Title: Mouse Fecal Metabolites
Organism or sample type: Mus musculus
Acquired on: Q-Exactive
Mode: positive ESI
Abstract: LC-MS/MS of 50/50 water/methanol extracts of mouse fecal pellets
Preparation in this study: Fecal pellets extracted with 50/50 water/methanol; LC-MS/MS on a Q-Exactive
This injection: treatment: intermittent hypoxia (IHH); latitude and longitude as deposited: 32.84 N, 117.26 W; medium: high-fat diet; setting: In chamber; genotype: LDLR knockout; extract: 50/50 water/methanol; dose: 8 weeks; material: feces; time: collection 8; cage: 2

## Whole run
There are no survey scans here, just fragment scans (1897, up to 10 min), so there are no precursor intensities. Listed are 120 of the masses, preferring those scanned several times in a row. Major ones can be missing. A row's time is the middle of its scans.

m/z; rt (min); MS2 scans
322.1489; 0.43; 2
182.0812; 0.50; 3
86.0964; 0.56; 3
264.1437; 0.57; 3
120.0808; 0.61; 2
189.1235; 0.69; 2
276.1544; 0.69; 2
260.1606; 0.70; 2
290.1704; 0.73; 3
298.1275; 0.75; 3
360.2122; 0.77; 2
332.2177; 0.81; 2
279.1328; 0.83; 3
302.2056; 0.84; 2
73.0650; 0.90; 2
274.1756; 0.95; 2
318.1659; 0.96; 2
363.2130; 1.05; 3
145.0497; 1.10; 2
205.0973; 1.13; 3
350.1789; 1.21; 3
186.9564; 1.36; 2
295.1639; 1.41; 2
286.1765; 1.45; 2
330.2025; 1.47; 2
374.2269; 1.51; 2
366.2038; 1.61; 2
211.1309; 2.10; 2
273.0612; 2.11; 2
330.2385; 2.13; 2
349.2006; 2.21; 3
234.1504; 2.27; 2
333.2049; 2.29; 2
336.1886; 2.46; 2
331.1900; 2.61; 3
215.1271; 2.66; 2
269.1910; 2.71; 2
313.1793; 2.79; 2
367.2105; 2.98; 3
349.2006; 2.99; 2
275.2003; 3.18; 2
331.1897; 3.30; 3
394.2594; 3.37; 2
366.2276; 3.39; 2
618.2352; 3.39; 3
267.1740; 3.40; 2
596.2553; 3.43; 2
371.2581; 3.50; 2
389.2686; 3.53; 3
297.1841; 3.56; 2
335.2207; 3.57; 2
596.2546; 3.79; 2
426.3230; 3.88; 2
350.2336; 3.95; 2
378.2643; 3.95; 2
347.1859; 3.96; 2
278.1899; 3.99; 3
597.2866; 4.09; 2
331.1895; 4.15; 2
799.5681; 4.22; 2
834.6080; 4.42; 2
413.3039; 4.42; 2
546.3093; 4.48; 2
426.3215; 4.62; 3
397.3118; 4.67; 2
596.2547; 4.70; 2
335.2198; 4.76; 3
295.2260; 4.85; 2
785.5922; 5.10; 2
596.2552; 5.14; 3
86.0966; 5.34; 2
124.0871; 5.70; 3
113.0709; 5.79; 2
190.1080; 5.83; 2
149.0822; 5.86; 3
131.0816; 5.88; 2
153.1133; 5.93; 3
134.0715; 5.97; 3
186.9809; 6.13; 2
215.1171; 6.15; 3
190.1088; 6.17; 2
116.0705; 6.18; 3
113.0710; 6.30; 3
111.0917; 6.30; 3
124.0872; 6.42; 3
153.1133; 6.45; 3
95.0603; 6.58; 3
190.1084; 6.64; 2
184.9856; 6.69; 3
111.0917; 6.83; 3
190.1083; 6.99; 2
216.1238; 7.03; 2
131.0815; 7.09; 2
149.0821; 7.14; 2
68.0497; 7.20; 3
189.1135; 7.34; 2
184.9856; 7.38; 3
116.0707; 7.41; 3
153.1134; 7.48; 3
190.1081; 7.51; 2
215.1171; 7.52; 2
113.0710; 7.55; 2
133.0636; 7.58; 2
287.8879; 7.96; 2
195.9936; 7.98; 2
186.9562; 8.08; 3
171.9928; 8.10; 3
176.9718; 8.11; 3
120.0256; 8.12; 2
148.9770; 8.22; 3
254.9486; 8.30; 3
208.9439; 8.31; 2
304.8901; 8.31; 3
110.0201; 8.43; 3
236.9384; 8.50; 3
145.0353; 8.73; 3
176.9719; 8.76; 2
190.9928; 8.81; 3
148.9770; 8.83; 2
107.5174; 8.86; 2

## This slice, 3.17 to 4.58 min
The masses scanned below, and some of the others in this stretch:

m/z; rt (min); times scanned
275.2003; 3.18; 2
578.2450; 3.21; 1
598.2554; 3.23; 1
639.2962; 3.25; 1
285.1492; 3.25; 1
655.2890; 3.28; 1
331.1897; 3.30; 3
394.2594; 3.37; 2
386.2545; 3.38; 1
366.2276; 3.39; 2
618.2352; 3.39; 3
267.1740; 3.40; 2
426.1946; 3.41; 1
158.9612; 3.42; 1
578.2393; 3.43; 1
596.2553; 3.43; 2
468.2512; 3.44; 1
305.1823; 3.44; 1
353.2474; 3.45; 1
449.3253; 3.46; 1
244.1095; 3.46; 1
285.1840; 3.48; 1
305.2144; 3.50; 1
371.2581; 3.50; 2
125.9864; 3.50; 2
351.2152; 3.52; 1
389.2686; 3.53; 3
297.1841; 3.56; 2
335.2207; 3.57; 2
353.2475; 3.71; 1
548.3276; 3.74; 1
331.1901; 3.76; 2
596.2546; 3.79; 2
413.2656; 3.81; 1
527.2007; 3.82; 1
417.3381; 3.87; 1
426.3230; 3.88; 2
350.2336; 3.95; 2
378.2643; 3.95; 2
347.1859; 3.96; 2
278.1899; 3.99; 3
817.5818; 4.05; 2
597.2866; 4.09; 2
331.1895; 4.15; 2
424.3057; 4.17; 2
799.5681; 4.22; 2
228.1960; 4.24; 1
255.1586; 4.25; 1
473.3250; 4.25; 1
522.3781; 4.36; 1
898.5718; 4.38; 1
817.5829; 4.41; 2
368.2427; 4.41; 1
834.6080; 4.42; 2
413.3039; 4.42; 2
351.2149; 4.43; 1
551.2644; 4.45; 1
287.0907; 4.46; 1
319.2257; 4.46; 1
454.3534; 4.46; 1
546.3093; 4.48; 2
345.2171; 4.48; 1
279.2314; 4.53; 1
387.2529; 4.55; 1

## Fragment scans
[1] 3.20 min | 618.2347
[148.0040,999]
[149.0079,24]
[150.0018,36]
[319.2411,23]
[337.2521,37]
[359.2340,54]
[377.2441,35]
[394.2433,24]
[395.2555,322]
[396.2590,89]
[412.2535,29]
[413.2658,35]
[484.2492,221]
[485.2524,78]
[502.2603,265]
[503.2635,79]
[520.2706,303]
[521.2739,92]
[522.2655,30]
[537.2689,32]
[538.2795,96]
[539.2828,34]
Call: [M+Na]+ of C26H45NO10S2; a weak lead is 3-Sulfocholyltaurine, CC(CCC(=O)NCCS(=O)(=O)O)C1CCC2C3C(O)CC4CC(OS(=O)(=O)O)CCC4(C)C3CC(O)C12C or something close to it. Confidence 0.52. Likely class: Steroids and steroid derivatives.
Peaks:
- 520.2706 = C26H43NNaO6S+ (loss of H2O4S)
- 538.2795 = C26H45NNaO7S+ (loss of SO3)
Structure candidates for C26H45NO10S2 [M+Na]+, most likely first:
- 3-Sulfocholyltaurine, CC(CCC(=O)NCCS(=O)(=O)O)C1CCC2C3C(O)CC4CC(OS(=O)(=O)O)CCC4(C)C3CC(O)C12C (0.14)
- CC(CCC(=O)NCCS(=O)(=O)O)C1CCC2C3C(OS(=O)(=O)O)CC4CC(O)CCC4(C)C3CC(O)C12C (0.09)
- CC(CCC(=O)NCCS(=O)(=O)O)C1CCC2C3C(OS(=O)(=O)O)C(O)C4CC(O)CCC4(C)C3CCC12C (0.07)
- not listed (0.70)

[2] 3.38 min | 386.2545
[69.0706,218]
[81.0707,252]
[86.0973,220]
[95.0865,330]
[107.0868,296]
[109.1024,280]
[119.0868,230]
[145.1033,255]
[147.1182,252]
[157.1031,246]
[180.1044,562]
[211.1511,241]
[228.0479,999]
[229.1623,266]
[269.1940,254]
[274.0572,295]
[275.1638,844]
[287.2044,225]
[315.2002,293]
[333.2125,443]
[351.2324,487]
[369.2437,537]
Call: Ion formula probably C20H36NO6+. This scan alone may not settle the call.

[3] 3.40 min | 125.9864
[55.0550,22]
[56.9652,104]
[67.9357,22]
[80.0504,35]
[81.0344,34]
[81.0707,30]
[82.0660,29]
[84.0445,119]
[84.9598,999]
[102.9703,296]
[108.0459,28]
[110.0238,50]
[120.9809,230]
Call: Probably not a sample metabolite as such: calcium adduct ion, CaC3H4NO2+. Confidence 0.65.

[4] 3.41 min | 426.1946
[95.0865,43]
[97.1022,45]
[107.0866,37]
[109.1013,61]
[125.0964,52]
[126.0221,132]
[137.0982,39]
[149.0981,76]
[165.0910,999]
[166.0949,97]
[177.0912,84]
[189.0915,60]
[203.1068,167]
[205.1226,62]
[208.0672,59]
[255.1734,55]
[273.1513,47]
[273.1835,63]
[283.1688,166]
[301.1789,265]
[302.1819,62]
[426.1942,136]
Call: Ion C21H32NO6S+, likely [M+H]+ of C21H31NO6S; structure open. Confidence 0.83.
Peaks:
- 95.0865 = C7H11+
- 97.1022 = C7H13+
- 109.1013 = C8H13+
- 125.0964 = C8H13O+
- 126.0221 = C2H8NO3S+
- 165.0910 = C10H13O2+
- 177.0912 = C11H13O2+
- 189.0915 = C12H13O2+
- 203.1068 = C13H15O2+
- 205.1226 = C13H17O2+
- 255.1734 = C18H23O+ (loss of C3H9NO5S)
- 273.1513 = C14H25O3S+ (loss of C7H7NO3)
- 273.1835 = C18H25O2+ (loss of C3H7NO4S)
- 283.1688 = C19H23O2+
- 301.1789 = C19H25O3+ (loss of C2H7NO3S)
- 426.1942 = precursor

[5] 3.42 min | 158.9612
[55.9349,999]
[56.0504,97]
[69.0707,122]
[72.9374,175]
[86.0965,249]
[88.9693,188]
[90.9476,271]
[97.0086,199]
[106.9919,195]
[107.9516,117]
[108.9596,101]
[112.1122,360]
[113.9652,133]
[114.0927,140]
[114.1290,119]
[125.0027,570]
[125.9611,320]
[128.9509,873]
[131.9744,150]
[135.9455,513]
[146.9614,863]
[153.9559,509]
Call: Likely inorganic or metal-containing ion. Confidence 0.80.

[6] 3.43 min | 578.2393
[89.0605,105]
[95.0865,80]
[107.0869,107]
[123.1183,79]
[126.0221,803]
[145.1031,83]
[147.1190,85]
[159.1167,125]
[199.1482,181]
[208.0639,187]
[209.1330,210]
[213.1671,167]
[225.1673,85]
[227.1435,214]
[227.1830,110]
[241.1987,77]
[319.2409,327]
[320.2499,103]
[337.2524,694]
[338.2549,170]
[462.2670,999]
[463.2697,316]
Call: [M+H-H2O]+ of C26H45NO10S2; a weak lead is 3-Sulfocholyltaurine, CC(CCC(=O)NCCS(=O)(=O)O)C1CCC2C3C(O)CC4CC(OS(=O)(=O)O)CCC4(C)C3CC(O)C12C or something close to it. Confidence 0.52. Likely class: Steroids and steroid derivatives.
Peaks:
- 89.0605 = C4H9O2+
- 95.0865 = C7H11+
- 126.0221 = C2H8NO3S+
- 159.1167 = C12H15+
- 199.1482 = C15H19+
- 208.0639 = C7H14NO4S+
- 209.1330 = C16H17+
- 213.1671 = C13H25S+
- 225.1673 = C14H25S+
- 227.1435 = C16H19O+
- 227.1830 = C14H27S+
- 241.1987 = C15H29S+
- 319.2409 = C24H31+
- 320.2499 = C24H32+•
- 337.2524 = C24H33O+
- 462.2670 = C22H40NO9+ (loss of C4H4S2)
Structure candidates, most likely first:
- 3-Sulfocholyltaurine, CC(CCC(=O)NCCS(=O)(=O)O)C1CCC2C3C(O)CC4CC(OS(=O)(=O)O)CCC4(C)C3CC(O)C12C as [M+H-H2O]+ (0.20)
- CC(CCC(=O)NCCS(=O)(=O)O)C1CCC2C3C(OS(=O)(=O)O)CC4CC(O)CCC4(C)C3CC(O)C12C as [M+H-H2O]+ (0.07)
- CC(CCC(=O)NCCS(=O)(=O)O)C1CCC2C3C(O)C=C4CC(OS(=O)(=O)O)CCC4(C)C3CCC12C as [M+H]+ (0.06)
- not listed (0.67)

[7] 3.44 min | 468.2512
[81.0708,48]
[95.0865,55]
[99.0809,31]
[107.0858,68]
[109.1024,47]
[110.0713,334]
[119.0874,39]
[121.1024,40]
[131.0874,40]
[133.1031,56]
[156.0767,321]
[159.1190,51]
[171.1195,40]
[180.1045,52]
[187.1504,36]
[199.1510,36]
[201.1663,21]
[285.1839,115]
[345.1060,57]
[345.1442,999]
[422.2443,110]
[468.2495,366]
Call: Composition C26H34N3O5+; not identified further. This scan alone may not settle the call. Confidence 0.93.
Peaks:
- 81.0708 = C6H9+
- 95.0865 = C7H11+
- 107.0858 = C8H11+
- 109.1024 = C8H13+
- 110.0713 = C5H8N3+
- 156.0767 = C6H10N3O2+
- 285.1839 = C19H25O2+ (loss of C7H9N3O3)
- 345.1442 = C18H21N2O5+ (loss of C8H13N)
- 422.2443 = C25H32N3O3+ (loss of CH2O2)
- 468.2495 = precursor

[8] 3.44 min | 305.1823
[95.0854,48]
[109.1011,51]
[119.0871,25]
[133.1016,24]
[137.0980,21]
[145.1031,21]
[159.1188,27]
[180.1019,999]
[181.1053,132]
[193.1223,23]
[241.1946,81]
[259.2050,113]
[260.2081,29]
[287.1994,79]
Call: Low-mass fragments fit 109.1011 C8H13+. Formula candidates: C12H25N4O5+, score 0.09.

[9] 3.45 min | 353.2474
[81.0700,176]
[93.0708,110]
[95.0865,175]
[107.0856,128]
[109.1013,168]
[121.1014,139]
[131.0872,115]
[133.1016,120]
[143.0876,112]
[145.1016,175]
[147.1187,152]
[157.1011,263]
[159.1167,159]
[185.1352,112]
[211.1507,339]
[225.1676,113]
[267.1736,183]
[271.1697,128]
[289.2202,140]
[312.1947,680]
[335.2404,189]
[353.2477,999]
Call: Ion formula probably C24H33O2+. Possibly formed in the source.

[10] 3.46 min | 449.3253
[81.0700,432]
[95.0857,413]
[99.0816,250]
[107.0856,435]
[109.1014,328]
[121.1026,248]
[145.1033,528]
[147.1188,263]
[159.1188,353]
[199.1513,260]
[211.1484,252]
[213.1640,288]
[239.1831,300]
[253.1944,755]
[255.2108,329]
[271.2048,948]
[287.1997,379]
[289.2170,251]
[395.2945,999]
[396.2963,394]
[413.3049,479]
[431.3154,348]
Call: Mass differences fit H2O to 431.3154, 2 H2O to 413.3049, 3 H2O to 395.2945. Low-mass fragments fit 109.1014 C8H13+, 107.0856 C8H11+, 99.0816 C6H11O+, 95.0857 C7H11+, 81.0700 C6H9+.

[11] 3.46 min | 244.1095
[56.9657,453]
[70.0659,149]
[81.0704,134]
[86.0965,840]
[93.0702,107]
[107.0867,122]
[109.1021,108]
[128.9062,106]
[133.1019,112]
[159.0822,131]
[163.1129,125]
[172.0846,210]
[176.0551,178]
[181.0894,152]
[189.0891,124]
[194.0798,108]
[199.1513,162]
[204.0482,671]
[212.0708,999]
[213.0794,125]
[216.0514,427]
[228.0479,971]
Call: Low-mass fragments fit 163.1129 C11H15O+, 133.1019 C10H13+, 109.1021 C8H13+, 107.0867 C8H11+, 93.0702 C7H9+, 86.0965 C5H12N+, 81.0704 C6H9+, 70.0659 C4H8N+. Often a marker: 86.0965 (leucine or isoleucine immonium); isomers are possible.

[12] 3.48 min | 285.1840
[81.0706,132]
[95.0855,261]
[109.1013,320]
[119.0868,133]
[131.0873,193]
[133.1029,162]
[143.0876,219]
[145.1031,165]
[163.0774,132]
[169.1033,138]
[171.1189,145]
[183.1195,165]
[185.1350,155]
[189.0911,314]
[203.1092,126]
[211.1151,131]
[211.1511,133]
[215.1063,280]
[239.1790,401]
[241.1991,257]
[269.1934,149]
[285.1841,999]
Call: Composition C19H25O2+; not identified further. This scan alone may not settle the call.

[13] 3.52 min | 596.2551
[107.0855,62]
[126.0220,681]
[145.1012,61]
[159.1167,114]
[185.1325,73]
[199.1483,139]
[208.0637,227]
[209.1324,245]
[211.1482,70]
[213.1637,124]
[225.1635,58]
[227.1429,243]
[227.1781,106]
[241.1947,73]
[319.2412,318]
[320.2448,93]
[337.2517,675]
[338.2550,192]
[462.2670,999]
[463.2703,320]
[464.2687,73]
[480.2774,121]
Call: This mass peaks at the same time as that of scan 1, and together they fit one molecule, C26H45NO10S2, as [M+Na]+ there and [M+H]+ here. [M+H]+ of C26H45NO10S2; a weak lead is 3-Sulfocholyltaurine, CC(CCC(=O)NCCS(=O)(=O)O)C1CCC2C3C(O)CC4CC(OS(=O)(=O)O)CCC4(C)C3CC(O)C12C or something close to it. Confidence 0.52. Likely class: Steroids and steroid derivatives.
Peaks:
- 107.0855 = C8H11+
- 126.0220 = C2H8NO3S+
- 145.1012 = C11H13+
- 159.1167 = C12H15+
- 185.1325 = C14H17+
- 199.1483 = C15H19+
- 208.0637 = C7H14NO4S+
- 209.1324 = C16H17+
- 211.1482 = C16H19+
- 213.1637 = C16H21+
- 225.1635 = C17H21+
- 227.1429 = C16H19O+
- 227.1781 = C17H23+
- 241.1947 = C18H25+
- 319.2412 = C24H31+
- 337.2517 = C24H33O+
- 462.2670 = C22H40NO9+ (loss of C4H6OS2)
- 480.2774 = C22H42NO10+ (loss of C4H4S2)
Structure candidates for C26H45NO10S2 [M+H]+, most likely first:
- 3-Sulfocholyltaurine, CC(CCC(=O)NCCS(=O)(=O)O)C1CCC2C3C(O)CC4CC(OS(=O)(=O)O)CCC4(C)C3CC(O)C12C (0.40)
- CC(CCC(=O)NCCS(=O)(=O)O)C1CCC2C3C(OS(=O)(=O)O)CC4CC(O)CCC4(C)C3CC(O)C12C (0.13)
- CC(CCC(=O)NCCS(=O)(=O)O)C1CCC2C3C(OS(=O)(=O)O)C(O)C4CC(O)CCC4(C)C3CCC12C (0.06)
- not listed (0.41)

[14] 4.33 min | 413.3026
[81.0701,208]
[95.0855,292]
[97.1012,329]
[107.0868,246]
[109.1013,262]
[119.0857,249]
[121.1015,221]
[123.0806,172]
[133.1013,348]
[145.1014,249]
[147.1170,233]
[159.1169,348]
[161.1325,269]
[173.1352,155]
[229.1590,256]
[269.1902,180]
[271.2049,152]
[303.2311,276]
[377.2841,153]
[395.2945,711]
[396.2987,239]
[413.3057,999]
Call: Level 3: related to the [M+H]+ ion of Elemonic acid, CC(C)=CCCC(C(=O)O)C1CCC2(C)C3=C(CCC12C)C1(C)CCC(=O)C(C)(C)C1CC3, with -C3H6 (-42.0470 Da). So [M+H]+ of C27H40O3. Treat the relationship as a lead only.
Peaks:
- 81.0701 = C6H9+
- 95.0855 = C7H11+
- 109.1013 = C8H13+
- 119.0857 = C9H11+
- 121.1015 = C9H13+
- 133.1013 = C10H13+
- 145.1014 = C11H13+
- 147.1170 = C11H15+
- 159.1169 = C12H15+
- 161.1325 = C12H17+
- 229.1590 = C16H21O+ (loss of C11H20O2)
- 269.1902 = C19H25O+ (loss of C8H16O2)
- 271.2049 = C19H27O+ (loss of C8H14O2)
- 377.2841 = C27H37O+ (loss of 2 H2O)
- 395.2945 = C27H39O2+ (loss of H2O)
- 413.3057 = precursor

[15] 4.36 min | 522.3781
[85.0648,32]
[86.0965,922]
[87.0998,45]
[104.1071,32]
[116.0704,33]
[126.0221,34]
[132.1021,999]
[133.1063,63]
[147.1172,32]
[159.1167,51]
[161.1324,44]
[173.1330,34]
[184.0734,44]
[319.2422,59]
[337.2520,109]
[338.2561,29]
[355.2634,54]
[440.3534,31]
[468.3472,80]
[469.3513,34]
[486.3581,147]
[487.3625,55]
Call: Ion C30H52NO6+, likely [M+H]+ of C30H51NO6; structure open. Confidence 0.96. Likely class: Steroids and steroid derivatives.
Peaks:
- 86.0965 = C5H12N+
- 132.1021 = C6H14NO2+
- 159.1167 = C12H15+
- 161.1324 = C12H17+
- 468.3472 = C30H46NO3+ (loss of 3 H2O)
- 486.3581 = C30H48NO4+ (loss of 2 H2O)
Structure candidates for C30H51NO6 [M+H]+, most likely first:
- CC(C)CC(NC(=O)CCC(C)C1CCC2C3C(O)C(O)C4CC(O)CCC4(C)C3CCC12C)C(=O)O (in silico) (0.20)
- Ile/Leu-gMCA, CCC(C)C(NC(=O)CCC(C)C1CCC2C3C(O)C(O)C4CC(O)CCC4(C)C3CCC12C)C(=O)O (in silico) (0.03)
- not listed (0.77)

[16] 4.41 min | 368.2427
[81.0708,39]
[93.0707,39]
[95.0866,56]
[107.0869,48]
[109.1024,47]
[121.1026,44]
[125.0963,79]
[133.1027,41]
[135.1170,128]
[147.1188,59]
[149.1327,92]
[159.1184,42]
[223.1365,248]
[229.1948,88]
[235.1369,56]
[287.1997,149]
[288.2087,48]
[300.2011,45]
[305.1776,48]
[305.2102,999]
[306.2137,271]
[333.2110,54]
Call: Ion C20H34NO5+, likely [M+NH4]+ of C20H30O5; structure open. Confidence 0.98.
Peaks:
- 95.0866 = C7H11+
- 109.1024 = C8H13+
- 125.0963 = C8H13O+
- 135.1170 = C10H15+
- 149.1327 = C11H17+
- 229.1948 = C17H25+ (loss of C3H9NO5)
- 287.1997 = C19H27O2+
- 305.2102 = C19H29O3+ (loss of CH5NO2)

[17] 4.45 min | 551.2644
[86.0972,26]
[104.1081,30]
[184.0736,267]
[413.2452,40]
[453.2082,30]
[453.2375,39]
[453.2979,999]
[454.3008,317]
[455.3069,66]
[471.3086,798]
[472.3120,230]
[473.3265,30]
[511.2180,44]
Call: Ion C27H44NaO8S+, likely [M+Na]+ of C27H44O8S; structure open. Confidence 0.93.
Peaks:
- 453.2979 = C27H42NaO4+ (loss of H2O4S)
- 471.3086 = C27H44NaO5+ (loss of SO3)

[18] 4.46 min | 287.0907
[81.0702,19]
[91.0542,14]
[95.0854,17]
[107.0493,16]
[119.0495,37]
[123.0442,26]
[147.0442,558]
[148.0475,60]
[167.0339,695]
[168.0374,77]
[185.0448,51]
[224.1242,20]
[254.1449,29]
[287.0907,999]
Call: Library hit: Sakuranetin; C16H14O5; [M+H]+; COc1cc(O)c2c(c1)OC(c1ccc(O)cc1)CC2=O.
Peaks:
- 91.0542 = C7H7+ benzyl/tropylium
- 107.0493 = C7H7O+ (loss of C9H8O4)
- 119.0495 = C8H7O+ (loss of C8H8O4)
- 123.0442 = C7H7O2+ (loss of C9H8O3)
- 147.0442 = C9H7O2+ (loss of C7H8O3)
- 167.0339 = C8H7O4+ (loss of C8H8O)
- 287.0907 = precursor

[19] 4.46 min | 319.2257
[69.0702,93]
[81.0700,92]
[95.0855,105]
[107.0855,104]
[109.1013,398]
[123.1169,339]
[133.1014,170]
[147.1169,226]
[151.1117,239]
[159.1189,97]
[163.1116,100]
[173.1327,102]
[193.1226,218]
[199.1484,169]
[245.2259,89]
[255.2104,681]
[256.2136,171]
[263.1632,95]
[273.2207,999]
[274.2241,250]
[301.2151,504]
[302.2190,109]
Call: Composition C20H31O3+; not identified further. Confidence 1.00.
Peaks:
- 69.0702 = C5H9+
- 81.0700 = C6H9+
- 95.0855 = C7H11+
- 107.0855 = C8H11+
- 109.1013 = C8H13+
- 123.1169 = C9H15+ (loss of C11H16O3)
- 133.1014 = C10H13+ (loss of C10H18O3)
- 147.1169 = C11H15+ (loss of C9H16O3)
- 151.1117 = C10H15O+ (loss of C10H16O2)
- 163.1116 = C11H15O+ (loss of C9H16O2)
- 173.1327 = C13H17+ (loss of C7H14O3)
- 193.1226 = C12H17O2+ (loss of C8H14O)
- 199.1484 = C15H19+ (loss of C5H12O3)
- 245.2259 = C18H29+ (loss of C2H2O3)
- 255.2104 = C19H27+ (loss of CH2O2 + H2O)
- 263.1632 = C16H23O3+ (loss of C4H8)
- 273.2207 = C19H29O+ (loss of CH2O2)
- 301.2151 = C20H29O2+ (loss of H2O)

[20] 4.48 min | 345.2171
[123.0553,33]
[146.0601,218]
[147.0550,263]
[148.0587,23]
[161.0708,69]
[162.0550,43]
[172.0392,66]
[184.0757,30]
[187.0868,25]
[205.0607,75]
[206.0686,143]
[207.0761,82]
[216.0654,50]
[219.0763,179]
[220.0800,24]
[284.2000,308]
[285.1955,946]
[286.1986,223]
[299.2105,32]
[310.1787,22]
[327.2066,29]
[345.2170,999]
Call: Ion C20H29N2O3+, likely [M+H]+ of C20H28N2O3; structure open. Confidence 0.86.
Peaks:
- 146.0601 = C9H8NO+ (loss of C11H21NO2)
- 147.0550 = C8H7N2O+ (loss of C12H22O2)
- 161.0708 = C9H9N2O+ (loss of C11H20O2)
- 162.0550 = C9H8NO2+ (loss of C11H21NO)
- 172.0392 = C10H6NO2+ (loss of C10H23NO)
- 205.0607 = C10H9N2O3+ (loss of C10H20)
- 206.0686 = C10H10N2O3+•
- 207.0761 = C10H11N2O3+ (loss of C10H18)
- 216.0654 = C12H10NO3+ (loss of C8H19N)
- 219.0763 = C11H11N2O3+ (loss of C9H18)
- 284.2000 = C19H26NO+ (loss of CH3NO2)
- 285.1955 = C18H25N2O+ (loss of C2H4O2)
- 345.2170 = precursor

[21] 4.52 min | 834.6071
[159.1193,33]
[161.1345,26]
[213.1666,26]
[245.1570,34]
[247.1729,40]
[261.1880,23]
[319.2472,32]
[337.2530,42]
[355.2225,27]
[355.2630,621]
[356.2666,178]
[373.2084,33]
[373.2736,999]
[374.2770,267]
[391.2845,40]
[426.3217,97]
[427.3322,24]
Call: Composition C48H84NO10+; not identified further. Confidence 0.95.
Peaks:
- 337.2530 = C24H33O+
- 355.2630 = C24H35O2+
- 373.2736 = C24H37O3+
- 391.2845 = C24H39O4+
- 426.3217 = C24H44NO5+

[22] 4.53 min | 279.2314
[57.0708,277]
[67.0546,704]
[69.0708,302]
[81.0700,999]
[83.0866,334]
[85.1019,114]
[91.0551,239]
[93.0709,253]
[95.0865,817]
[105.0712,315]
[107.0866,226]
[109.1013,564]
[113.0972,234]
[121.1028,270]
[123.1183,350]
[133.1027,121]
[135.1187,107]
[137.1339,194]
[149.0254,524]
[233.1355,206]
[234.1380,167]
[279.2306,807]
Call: Composition C18H31O2+; not identified further. Confidence 1.00.
Peaks:
- 57.0708 = C4H9+
- 67.0546 = C5H7+
- 69.0708 = C5H9+
- 81.0700 = C6H9+ (loss of C12H22O2)
- 83.0866 = C6H11+ (loss of C12H20O2)
- 85.1019 = C6H13+ (loss of C12H18O2)
- 91.0551 = C7H7+ (loss of C11H24O2)
- 93.0709 = C7H9+ (loss of C11H22O2)
- 95.0865 = C7H11+ (loss of C11H20O2)
- 107.0866 = C8H11+ (loss of C10H20O2)
- 109.1013 = C8H13+ (loss of C10H18O2)
- 113.0972 = C7H13O+ (loss of C11H18O)
- 279.2306 = precursor

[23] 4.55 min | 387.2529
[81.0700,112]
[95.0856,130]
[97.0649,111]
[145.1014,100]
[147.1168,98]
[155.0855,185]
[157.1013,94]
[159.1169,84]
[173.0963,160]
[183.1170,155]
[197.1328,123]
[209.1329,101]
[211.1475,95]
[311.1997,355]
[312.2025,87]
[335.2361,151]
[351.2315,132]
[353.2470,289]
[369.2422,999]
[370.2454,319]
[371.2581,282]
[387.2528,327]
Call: Composition C24H35O4+; not identified further. Confidence 1.00.
Peaks:
- 81.0700 = C6H9+
- 95.0856 = C7H11+
- 97.0649 = C6H9O+
- 145.1014 = C11H13+
- 147.1168 = C11H15+
- 155.0855 = C12H11+
- 157.1013 = C12H13+
- 159.1169 = C12H15+
- 173.0963 = C12H13O+
- 183.1170 = C14H15+
- 197.1328 = C15H17+ (loss of C9H18O4)
- 209.1329 = C16H17+ (loss of C8H18O4)
- 211.1475 = C16H19+ (loss of C8H16O4)
- 311.1997 = C21H27O2+ (loss of C3H8O2)
- 351.2315 = C24H31O2+ (loss of 2 H2O)
- 369.2422 = C24H33O3+ (loss of H2O)
- 387.2528 = precursor
Structure candidates, most likely first:
- 12alpha-hydroxy-3-oxochola-4,6-dien-24-oate, CC(CCC(=O)O)C1CCC2C3C=CC4=CC(=O)CCC4(C)C3CC(O)C12C as [M+H]+ (0.30)
- 7alpha,12alpha-dihydroxy-3-oxochol-4-en-24-oate, CC(CCC(=O)O)C1CCC2C3C(O)CC4=CC(=O)CCC4(C)C3CC(O)C12C as [M+H-H2O]+ (0.05)
- not listed (0.65)

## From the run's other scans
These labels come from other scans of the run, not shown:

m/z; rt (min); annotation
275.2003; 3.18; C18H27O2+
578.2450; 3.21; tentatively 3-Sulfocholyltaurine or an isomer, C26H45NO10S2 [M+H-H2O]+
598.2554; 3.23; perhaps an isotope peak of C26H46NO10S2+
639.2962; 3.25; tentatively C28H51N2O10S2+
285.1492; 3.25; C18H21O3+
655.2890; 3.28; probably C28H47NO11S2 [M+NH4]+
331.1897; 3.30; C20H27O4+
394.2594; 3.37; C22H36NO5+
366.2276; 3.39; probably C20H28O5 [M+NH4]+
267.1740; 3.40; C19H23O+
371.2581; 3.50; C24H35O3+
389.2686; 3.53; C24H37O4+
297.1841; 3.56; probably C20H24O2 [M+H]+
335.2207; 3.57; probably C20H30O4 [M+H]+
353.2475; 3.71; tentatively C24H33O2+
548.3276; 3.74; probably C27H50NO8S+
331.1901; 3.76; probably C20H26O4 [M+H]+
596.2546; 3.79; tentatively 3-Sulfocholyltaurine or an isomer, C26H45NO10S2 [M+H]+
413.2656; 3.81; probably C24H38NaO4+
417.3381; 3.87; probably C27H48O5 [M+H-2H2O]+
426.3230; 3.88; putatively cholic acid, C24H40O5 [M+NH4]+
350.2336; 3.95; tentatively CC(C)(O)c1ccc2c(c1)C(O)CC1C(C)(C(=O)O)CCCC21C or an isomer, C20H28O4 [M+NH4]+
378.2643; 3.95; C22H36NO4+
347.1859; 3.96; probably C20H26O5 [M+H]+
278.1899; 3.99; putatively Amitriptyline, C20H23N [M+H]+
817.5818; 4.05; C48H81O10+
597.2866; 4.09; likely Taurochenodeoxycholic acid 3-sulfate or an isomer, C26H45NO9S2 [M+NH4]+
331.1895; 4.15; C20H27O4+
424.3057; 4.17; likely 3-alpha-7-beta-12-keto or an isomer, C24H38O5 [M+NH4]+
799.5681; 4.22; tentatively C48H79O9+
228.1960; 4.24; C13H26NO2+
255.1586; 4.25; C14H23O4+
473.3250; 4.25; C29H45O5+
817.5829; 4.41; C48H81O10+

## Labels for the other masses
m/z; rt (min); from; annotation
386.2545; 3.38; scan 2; tentatively C20H36NO6+
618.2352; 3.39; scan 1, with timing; probably [M+Na]+ of the molecule that gives 596.2553 (tentatively 3-Sulfocholyltaurine or an isomer)
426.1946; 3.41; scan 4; probably C21H31NO6S [M+H]+
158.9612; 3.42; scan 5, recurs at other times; probably an inorganic or metal-containing ion (perhaps background, or a peak's tail)
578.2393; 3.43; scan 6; tentatively 3-Sulfocholyltaurine or an isomer, C26H45NO10S2 [M+H-H2O]+
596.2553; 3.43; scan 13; tentatively 3-Sulfocholyltaurine or an isomer, C26H45NO10S2 [M+H]+
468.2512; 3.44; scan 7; probably C26H34N3O5+
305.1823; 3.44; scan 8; unlabelled
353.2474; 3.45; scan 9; tentatively C24H33O2+
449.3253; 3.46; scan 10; unlabelled
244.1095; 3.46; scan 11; unlabelled
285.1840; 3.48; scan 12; probably C19H25O2+
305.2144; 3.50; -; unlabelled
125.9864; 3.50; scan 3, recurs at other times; probably a calcium adduct ion (perhaps background, or a peak's tail)
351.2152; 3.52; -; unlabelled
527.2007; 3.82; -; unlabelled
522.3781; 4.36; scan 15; probably C30H51NO6 [M+H]+
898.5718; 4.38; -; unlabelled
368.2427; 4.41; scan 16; probably C20H30O5 [M+NH4]+
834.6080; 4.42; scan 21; C48H84NO10+
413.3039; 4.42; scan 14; probably C27H40O3 [M+H]+
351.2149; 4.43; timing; probably [M+H]+ of the molecule that gives 368.2427 (C20H30O5)
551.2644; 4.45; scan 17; probably C27H44O8S [M+Na]+
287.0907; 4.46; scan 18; putatively Sakuranetin, C16H14O5 [M+H]+
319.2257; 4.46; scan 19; C20H31O3+
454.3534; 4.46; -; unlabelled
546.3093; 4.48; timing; probably [M+NH4]+ of the molecule that gives 551.2644 (C27H44O8S)
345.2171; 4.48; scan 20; probably C20H28N2O3 [M+H]+
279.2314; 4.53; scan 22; C18H31O2+
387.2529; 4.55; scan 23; C24H35O4+

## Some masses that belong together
- At 3.43 min, 2 masses probably come from one molecule, tentatively 3-Sulfocholyltaurine or an isomer (C26H45NO10S2): 596.2553 [M+H]+ and 618.2352 [M+Na]+.
- At 4.41 min, 2 masses probably come from one molecule, C20H30O5: 368.2427 [M+NH4]+ and 351.2149 [M+H]+.
- At 4.45 min, 2 masses probably come from one molecule, C27H44O8S: 551.2644 [M+Na]+ and 546.3093 [M+NH4]+.